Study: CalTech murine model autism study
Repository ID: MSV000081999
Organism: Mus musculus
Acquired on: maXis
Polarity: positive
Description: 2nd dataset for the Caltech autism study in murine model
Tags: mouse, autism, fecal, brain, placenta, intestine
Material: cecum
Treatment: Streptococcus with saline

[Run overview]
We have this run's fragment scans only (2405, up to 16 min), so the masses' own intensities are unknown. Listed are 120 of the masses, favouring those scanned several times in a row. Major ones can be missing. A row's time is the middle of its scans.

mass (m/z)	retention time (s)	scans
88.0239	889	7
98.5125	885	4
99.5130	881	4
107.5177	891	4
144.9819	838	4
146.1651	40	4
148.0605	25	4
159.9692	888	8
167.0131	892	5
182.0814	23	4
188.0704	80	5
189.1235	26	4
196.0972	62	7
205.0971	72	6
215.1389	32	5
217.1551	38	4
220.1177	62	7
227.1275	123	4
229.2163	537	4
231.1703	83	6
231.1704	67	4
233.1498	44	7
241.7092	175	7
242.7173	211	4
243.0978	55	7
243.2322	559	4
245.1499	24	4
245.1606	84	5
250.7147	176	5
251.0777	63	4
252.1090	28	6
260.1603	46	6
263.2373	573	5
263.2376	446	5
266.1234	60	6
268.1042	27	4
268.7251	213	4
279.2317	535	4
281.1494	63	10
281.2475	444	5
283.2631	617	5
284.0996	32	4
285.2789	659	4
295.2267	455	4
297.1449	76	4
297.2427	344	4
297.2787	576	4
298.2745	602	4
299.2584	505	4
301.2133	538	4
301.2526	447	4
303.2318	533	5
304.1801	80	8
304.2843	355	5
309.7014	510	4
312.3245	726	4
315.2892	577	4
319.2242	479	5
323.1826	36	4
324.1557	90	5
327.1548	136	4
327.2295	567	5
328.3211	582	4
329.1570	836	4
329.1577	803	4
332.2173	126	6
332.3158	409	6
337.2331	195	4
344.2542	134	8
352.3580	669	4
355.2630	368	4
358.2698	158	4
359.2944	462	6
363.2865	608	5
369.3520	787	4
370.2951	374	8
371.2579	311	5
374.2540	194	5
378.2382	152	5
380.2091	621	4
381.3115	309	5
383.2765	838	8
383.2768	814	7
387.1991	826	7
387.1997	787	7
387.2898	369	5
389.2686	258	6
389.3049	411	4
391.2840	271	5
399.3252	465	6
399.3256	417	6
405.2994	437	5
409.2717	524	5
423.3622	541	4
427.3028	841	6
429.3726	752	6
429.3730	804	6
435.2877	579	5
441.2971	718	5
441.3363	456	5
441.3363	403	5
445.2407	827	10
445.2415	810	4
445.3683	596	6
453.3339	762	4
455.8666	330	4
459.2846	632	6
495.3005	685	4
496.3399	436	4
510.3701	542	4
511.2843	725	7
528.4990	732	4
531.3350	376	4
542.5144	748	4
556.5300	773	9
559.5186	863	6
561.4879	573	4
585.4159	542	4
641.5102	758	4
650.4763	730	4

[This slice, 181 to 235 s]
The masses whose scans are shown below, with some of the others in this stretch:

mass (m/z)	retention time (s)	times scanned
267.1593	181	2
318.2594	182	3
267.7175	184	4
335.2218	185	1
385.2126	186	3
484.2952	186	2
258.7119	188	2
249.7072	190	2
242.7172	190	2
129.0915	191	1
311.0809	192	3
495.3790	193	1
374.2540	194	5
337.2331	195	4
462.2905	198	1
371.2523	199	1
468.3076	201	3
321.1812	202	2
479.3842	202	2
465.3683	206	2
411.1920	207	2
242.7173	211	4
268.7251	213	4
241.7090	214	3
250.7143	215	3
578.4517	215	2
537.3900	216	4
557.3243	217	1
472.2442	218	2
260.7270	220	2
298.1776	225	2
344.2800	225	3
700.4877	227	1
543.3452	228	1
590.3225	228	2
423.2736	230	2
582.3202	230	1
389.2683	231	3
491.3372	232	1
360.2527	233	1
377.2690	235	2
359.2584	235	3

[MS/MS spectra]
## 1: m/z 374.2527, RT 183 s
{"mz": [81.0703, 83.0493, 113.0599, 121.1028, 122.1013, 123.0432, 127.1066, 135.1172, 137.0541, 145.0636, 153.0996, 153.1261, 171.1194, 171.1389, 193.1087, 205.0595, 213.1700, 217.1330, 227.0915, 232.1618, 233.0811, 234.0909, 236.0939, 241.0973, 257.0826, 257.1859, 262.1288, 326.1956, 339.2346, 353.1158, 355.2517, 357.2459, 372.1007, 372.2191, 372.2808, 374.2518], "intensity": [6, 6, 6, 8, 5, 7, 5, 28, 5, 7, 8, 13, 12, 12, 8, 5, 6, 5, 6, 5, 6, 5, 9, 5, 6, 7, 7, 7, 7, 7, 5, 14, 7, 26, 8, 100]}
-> By mass alone: 171.1389 C10H19O2+, 135.1172 C10H15+, 113.0599 C6H9O2+, 83.0493 C5H7O+, 81.0703 C6H9+.

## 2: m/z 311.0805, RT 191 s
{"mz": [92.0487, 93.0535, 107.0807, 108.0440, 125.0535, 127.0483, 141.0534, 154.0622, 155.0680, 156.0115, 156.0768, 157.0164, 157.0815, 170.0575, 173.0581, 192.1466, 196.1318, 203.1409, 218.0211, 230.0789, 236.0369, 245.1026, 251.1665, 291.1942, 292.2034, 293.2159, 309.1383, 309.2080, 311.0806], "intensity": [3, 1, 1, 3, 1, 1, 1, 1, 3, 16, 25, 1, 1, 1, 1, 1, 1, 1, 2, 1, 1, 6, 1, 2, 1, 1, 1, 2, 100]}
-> C12H14N4O4S, seen as [M+H]+. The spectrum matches Sulfadimethoxine, COc1cc(NS(=O)(=O)c2ccc(N)cc2)nc(OC)n1 (MSI level 2). Could also be Sulfadoxine (COc1ncnc(NS(=O)(=O)c2ccc(N)cc2)c1OC). Compound class: Benzene and substituted derivatives.
Peaks:
  311.0806 = C12H15N4O4S+ precursor
  245.1026 = C12H13N4O2+ (loss of H2O2S)
  236.0369 = C11H10NO3S+ (loss of CH5N3O)
  156.0768 = C6H10N3O2+
  156.0115 = C6H6NO2S+
  108.0440 = C6H6NO+
  92.0487 = C6H6N+

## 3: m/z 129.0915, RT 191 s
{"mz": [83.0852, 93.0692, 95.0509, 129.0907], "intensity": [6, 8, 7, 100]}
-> Best ion formula, uncertain: C7H13O2+. (p = 0.87).
Peaks:
  129.0907 = C7H13O2+ precursor
  93.0692 = C7H9+ (loss of 2 H2O)
  83.0852 = C6H11+ (loss of CH2O2)

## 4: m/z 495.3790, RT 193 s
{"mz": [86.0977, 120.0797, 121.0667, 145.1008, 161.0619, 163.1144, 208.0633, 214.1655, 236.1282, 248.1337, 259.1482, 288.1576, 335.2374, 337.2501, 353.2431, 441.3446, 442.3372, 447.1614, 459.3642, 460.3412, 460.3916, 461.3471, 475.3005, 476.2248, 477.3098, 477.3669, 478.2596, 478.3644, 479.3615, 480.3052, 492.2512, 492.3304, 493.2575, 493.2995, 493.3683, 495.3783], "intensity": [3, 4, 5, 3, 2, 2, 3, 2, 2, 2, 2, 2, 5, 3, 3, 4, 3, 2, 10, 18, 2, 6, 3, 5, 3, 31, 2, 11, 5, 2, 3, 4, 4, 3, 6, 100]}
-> Best ion formula, uncertain: C28H51N2O5+.

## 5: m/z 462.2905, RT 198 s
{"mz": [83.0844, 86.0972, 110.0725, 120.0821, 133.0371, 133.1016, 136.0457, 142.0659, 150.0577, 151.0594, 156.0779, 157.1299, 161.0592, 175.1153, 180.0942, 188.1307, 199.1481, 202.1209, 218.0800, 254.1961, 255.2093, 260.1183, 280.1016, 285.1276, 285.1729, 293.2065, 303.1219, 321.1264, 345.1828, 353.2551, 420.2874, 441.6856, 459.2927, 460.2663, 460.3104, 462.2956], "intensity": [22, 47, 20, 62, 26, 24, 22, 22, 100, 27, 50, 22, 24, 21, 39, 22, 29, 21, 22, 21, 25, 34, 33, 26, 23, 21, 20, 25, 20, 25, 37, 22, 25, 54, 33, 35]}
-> By mass alone: 142.0659 C10H8N+, 133.1016 C10H13+, 86.0972 C5H12N+. Possible markers: 86.0972 (leucine or isoleucine immonium).

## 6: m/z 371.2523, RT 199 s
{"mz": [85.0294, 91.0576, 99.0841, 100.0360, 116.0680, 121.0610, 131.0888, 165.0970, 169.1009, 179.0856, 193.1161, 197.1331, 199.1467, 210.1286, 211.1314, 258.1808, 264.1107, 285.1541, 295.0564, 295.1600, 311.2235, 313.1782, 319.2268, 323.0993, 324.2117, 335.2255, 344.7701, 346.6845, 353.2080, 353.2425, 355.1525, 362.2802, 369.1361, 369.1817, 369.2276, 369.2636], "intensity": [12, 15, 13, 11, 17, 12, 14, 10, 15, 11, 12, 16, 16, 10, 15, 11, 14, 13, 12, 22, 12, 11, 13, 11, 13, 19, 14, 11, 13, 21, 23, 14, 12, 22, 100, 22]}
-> Neutral losses: H2O to 353.2425. By mass alone: 169.1009 C13H13+.

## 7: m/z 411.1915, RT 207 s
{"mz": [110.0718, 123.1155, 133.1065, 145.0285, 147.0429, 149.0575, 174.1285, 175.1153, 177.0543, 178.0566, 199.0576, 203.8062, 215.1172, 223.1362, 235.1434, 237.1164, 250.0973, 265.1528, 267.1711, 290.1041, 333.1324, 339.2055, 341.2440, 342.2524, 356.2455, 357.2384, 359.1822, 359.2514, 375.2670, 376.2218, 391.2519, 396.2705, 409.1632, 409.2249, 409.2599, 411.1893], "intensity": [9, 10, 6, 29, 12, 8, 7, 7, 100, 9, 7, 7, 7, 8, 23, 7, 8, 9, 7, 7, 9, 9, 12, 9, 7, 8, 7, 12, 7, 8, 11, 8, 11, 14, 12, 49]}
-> C23H27N2O5+; most likely C23H26N2O5 as [M+H]+. No structure assigned. (p = 0.92). Class: Cinnamic acids and derivatives.
Peaks:
  411.1893 = C23H27N2O5+ precursor
  339.2055 = C21H27N2O2+ (loss of C2O3)
  235.1434 = C13H19N2O2+
  215.1172 = C13H15N2O+
  177.0543 = C10H9O3+
  174.1285 = C12H16N+
  145.0285 = C9H5O2+
Possible structures for C23H26N2O5 [M+H]+ (probability):
  COc1cc(C=CC(=O)NCCCCNC(=O)C=Cc2ccc(O)cc2)ccc1O 0.33
  COc1ccc(C=CC(=O)NCCCCNC(=O)C=Cc2cccc(O)c2)cc1O 0.05
  Coumaroyl feruloylputrescine, COc1cc(C=CC(=O)N(CCCCN)C(=O)C=Cc2ccc(O)cc2)ccc1O 0.04
  none of these 0.58

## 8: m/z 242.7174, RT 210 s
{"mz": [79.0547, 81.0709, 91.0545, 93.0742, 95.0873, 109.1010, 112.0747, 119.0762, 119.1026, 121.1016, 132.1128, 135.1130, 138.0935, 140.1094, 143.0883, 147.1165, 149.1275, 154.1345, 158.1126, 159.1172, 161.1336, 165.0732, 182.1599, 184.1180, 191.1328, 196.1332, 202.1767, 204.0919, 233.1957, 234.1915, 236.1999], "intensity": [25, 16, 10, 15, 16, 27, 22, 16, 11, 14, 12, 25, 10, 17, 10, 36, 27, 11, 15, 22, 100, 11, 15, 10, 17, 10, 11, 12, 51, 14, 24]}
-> Unknown.

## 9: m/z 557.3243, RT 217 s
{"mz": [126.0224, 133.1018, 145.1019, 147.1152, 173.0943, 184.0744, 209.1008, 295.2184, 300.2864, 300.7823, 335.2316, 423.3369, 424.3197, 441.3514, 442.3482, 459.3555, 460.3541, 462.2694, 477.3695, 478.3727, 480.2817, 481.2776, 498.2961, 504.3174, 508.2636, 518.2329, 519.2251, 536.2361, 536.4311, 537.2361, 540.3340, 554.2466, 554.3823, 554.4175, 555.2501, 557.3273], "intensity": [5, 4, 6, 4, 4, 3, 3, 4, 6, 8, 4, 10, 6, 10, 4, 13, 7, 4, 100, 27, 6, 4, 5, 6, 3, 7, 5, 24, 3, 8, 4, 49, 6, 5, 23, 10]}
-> Best ion formula, uncertain: C28H49N2O7S+.

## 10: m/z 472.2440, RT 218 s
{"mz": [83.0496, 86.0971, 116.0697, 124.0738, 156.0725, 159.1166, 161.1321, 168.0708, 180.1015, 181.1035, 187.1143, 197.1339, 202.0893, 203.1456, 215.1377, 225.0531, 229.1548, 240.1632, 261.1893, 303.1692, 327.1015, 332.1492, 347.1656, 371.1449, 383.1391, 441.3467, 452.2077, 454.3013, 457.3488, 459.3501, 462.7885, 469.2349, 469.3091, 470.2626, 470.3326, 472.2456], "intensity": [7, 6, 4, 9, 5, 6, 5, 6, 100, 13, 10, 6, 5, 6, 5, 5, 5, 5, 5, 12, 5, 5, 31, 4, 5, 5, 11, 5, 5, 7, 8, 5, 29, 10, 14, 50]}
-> Best ion formula, uncertain: C25H34N3O6+. (p = 0.61).
Peaks:
  472.2456 = C25H34N3O6+ precursor
  347.1656 = C23H23O3+
  332.1492 = C18H22NO5+
  303.1692 = C17H23N2O3+
  229.1548 = C11H21N2O3+
  180.1015 = C10H14NO2+
  161.1321 = C12H17+
  159.1166 = C12H15+
  116.0697 = C5H10NO2+
  86.0971 = C5H12N+
  83.0496 = C5H7O+

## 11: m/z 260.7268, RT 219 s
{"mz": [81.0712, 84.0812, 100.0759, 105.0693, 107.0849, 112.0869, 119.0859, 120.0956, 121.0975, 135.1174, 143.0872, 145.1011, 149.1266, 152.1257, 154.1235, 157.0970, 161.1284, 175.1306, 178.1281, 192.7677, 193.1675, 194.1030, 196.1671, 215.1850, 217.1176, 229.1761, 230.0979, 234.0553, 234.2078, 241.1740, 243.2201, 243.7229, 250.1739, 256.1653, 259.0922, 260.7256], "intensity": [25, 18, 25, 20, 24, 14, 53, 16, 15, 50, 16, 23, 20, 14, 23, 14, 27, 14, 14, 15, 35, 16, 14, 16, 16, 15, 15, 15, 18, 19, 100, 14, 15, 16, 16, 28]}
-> Not annotated.

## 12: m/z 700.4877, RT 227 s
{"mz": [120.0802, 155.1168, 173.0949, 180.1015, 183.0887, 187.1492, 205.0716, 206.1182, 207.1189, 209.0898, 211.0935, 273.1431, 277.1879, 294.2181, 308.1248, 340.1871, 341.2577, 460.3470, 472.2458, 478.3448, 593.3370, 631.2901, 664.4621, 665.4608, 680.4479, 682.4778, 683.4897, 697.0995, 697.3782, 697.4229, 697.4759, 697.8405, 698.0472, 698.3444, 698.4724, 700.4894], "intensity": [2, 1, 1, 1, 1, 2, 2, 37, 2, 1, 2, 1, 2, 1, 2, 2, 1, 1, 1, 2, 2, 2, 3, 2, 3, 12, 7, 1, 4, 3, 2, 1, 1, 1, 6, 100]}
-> Neutral losses: H2O to 682.4778. By mass alone: 120.0802 C8H10N+.

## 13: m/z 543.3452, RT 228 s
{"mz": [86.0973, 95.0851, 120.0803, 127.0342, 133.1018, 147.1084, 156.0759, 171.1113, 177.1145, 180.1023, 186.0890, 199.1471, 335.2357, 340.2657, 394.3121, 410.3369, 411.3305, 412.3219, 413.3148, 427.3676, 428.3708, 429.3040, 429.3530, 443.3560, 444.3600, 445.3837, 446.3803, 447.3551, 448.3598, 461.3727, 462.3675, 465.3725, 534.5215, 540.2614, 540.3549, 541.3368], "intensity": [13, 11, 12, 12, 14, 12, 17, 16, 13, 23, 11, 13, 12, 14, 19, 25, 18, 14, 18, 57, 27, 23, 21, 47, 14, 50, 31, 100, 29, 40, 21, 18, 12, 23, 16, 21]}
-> Neutral losses: C8H13NO5 to 340.2657. By mass alone: 133.1018 C10H13+, 120.0803 C8H10N+, 95.0851 C7H11+.

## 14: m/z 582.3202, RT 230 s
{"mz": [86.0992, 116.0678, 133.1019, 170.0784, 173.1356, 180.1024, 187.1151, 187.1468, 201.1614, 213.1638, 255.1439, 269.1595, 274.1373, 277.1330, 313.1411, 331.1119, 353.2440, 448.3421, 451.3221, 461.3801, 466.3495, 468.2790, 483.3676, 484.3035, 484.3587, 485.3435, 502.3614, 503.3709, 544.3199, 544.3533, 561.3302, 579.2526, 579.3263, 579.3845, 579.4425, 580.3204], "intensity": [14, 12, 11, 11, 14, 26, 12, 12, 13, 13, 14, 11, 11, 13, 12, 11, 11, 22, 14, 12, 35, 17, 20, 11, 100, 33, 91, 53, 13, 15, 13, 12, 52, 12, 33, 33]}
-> Best ion formula, uncertain: C29H48N3O7S+. This scan alone may not settle the call.

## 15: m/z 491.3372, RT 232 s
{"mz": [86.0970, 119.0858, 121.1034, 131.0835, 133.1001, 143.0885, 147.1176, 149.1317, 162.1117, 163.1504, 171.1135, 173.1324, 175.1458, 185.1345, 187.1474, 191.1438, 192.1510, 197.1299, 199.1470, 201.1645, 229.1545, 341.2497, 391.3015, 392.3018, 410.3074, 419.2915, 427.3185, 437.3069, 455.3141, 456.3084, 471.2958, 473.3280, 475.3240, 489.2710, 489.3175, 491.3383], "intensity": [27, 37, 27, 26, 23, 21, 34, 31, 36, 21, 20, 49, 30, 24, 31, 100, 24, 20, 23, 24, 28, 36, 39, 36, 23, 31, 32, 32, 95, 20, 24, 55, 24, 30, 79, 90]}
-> Neutral losses: H2O to 473.3280, 3 H2O to 437.3069. By mass alone: 173.1324 C13H17+, 147.1176 C11H15+, 119.0858 C9H11+, 86.0970 C5H12N+. Possible markers: 86.0970 (leucine or isoleucine immonium).

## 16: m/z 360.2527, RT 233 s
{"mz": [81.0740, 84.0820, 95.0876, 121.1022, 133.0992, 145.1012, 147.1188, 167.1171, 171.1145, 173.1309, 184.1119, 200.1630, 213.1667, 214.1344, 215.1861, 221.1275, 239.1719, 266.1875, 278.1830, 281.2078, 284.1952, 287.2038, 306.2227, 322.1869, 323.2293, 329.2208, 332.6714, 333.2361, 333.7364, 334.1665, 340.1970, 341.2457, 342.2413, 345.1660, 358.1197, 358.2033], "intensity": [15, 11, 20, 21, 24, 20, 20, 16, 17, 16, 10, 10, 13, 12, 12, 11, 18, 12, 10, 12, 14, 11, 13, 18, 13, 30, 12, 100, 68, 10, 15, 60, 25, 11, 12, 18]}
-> Best ion formula, uncertain: C22H34NO3+. Some main peaks are unassigned, so the spectrum may be mixed.

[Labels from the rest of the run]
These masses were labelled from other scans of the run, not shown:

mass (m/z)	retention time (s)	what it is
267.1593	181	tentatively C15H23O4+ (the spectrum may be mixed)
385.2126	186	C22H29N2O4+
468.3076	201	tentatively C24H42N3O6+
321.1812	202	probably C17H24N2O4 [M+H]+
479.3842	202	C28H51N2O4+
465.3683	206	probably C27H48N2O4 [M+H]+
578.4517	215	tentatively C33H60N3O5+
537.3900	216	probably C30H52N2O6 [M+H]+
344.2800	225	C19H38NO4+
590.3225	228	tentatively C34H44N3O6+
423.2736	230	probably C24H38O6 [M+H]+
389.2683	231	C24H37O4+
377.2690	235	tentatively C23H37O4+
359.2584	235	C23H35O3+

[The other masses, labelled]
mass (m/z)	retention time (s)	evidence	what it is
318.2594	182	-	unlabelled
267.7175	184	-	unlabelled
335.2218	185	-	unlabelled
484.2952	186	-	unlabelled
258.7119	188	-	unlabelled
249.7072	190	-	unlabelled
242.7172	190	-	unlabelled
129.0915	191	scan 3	tentatively C7H13O2+
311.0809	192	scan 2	putatively Sulfadimethoxine or an isomer, C12H14N4O4S [M+H]+, often an added standard
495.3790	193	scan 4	tentatively C28H51N2O5+
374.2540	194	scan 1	unlabelled
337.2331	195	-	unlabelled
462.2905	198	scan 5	unlabelled
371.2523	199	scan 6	unlabelled
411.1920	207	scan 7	probably C23H26N2O5 [M+H]+
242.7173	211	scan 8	unlabelled
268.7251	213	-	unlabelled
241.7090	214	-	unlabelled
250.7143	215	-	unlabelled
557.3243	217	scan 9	tentatively C28H49N2O7S+
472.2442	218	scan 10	tentatively C25H34N3O6+
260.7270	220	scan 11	unlabelled
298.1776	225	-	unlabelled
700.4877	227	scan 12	unlabelled
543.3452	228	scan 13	unlabelled
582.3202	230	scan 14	tentatively C29H48N3O7S+
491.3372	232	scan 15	unlabelled
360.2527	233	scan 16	tentatively C22H34NO3+ (the spectrum may be mixed)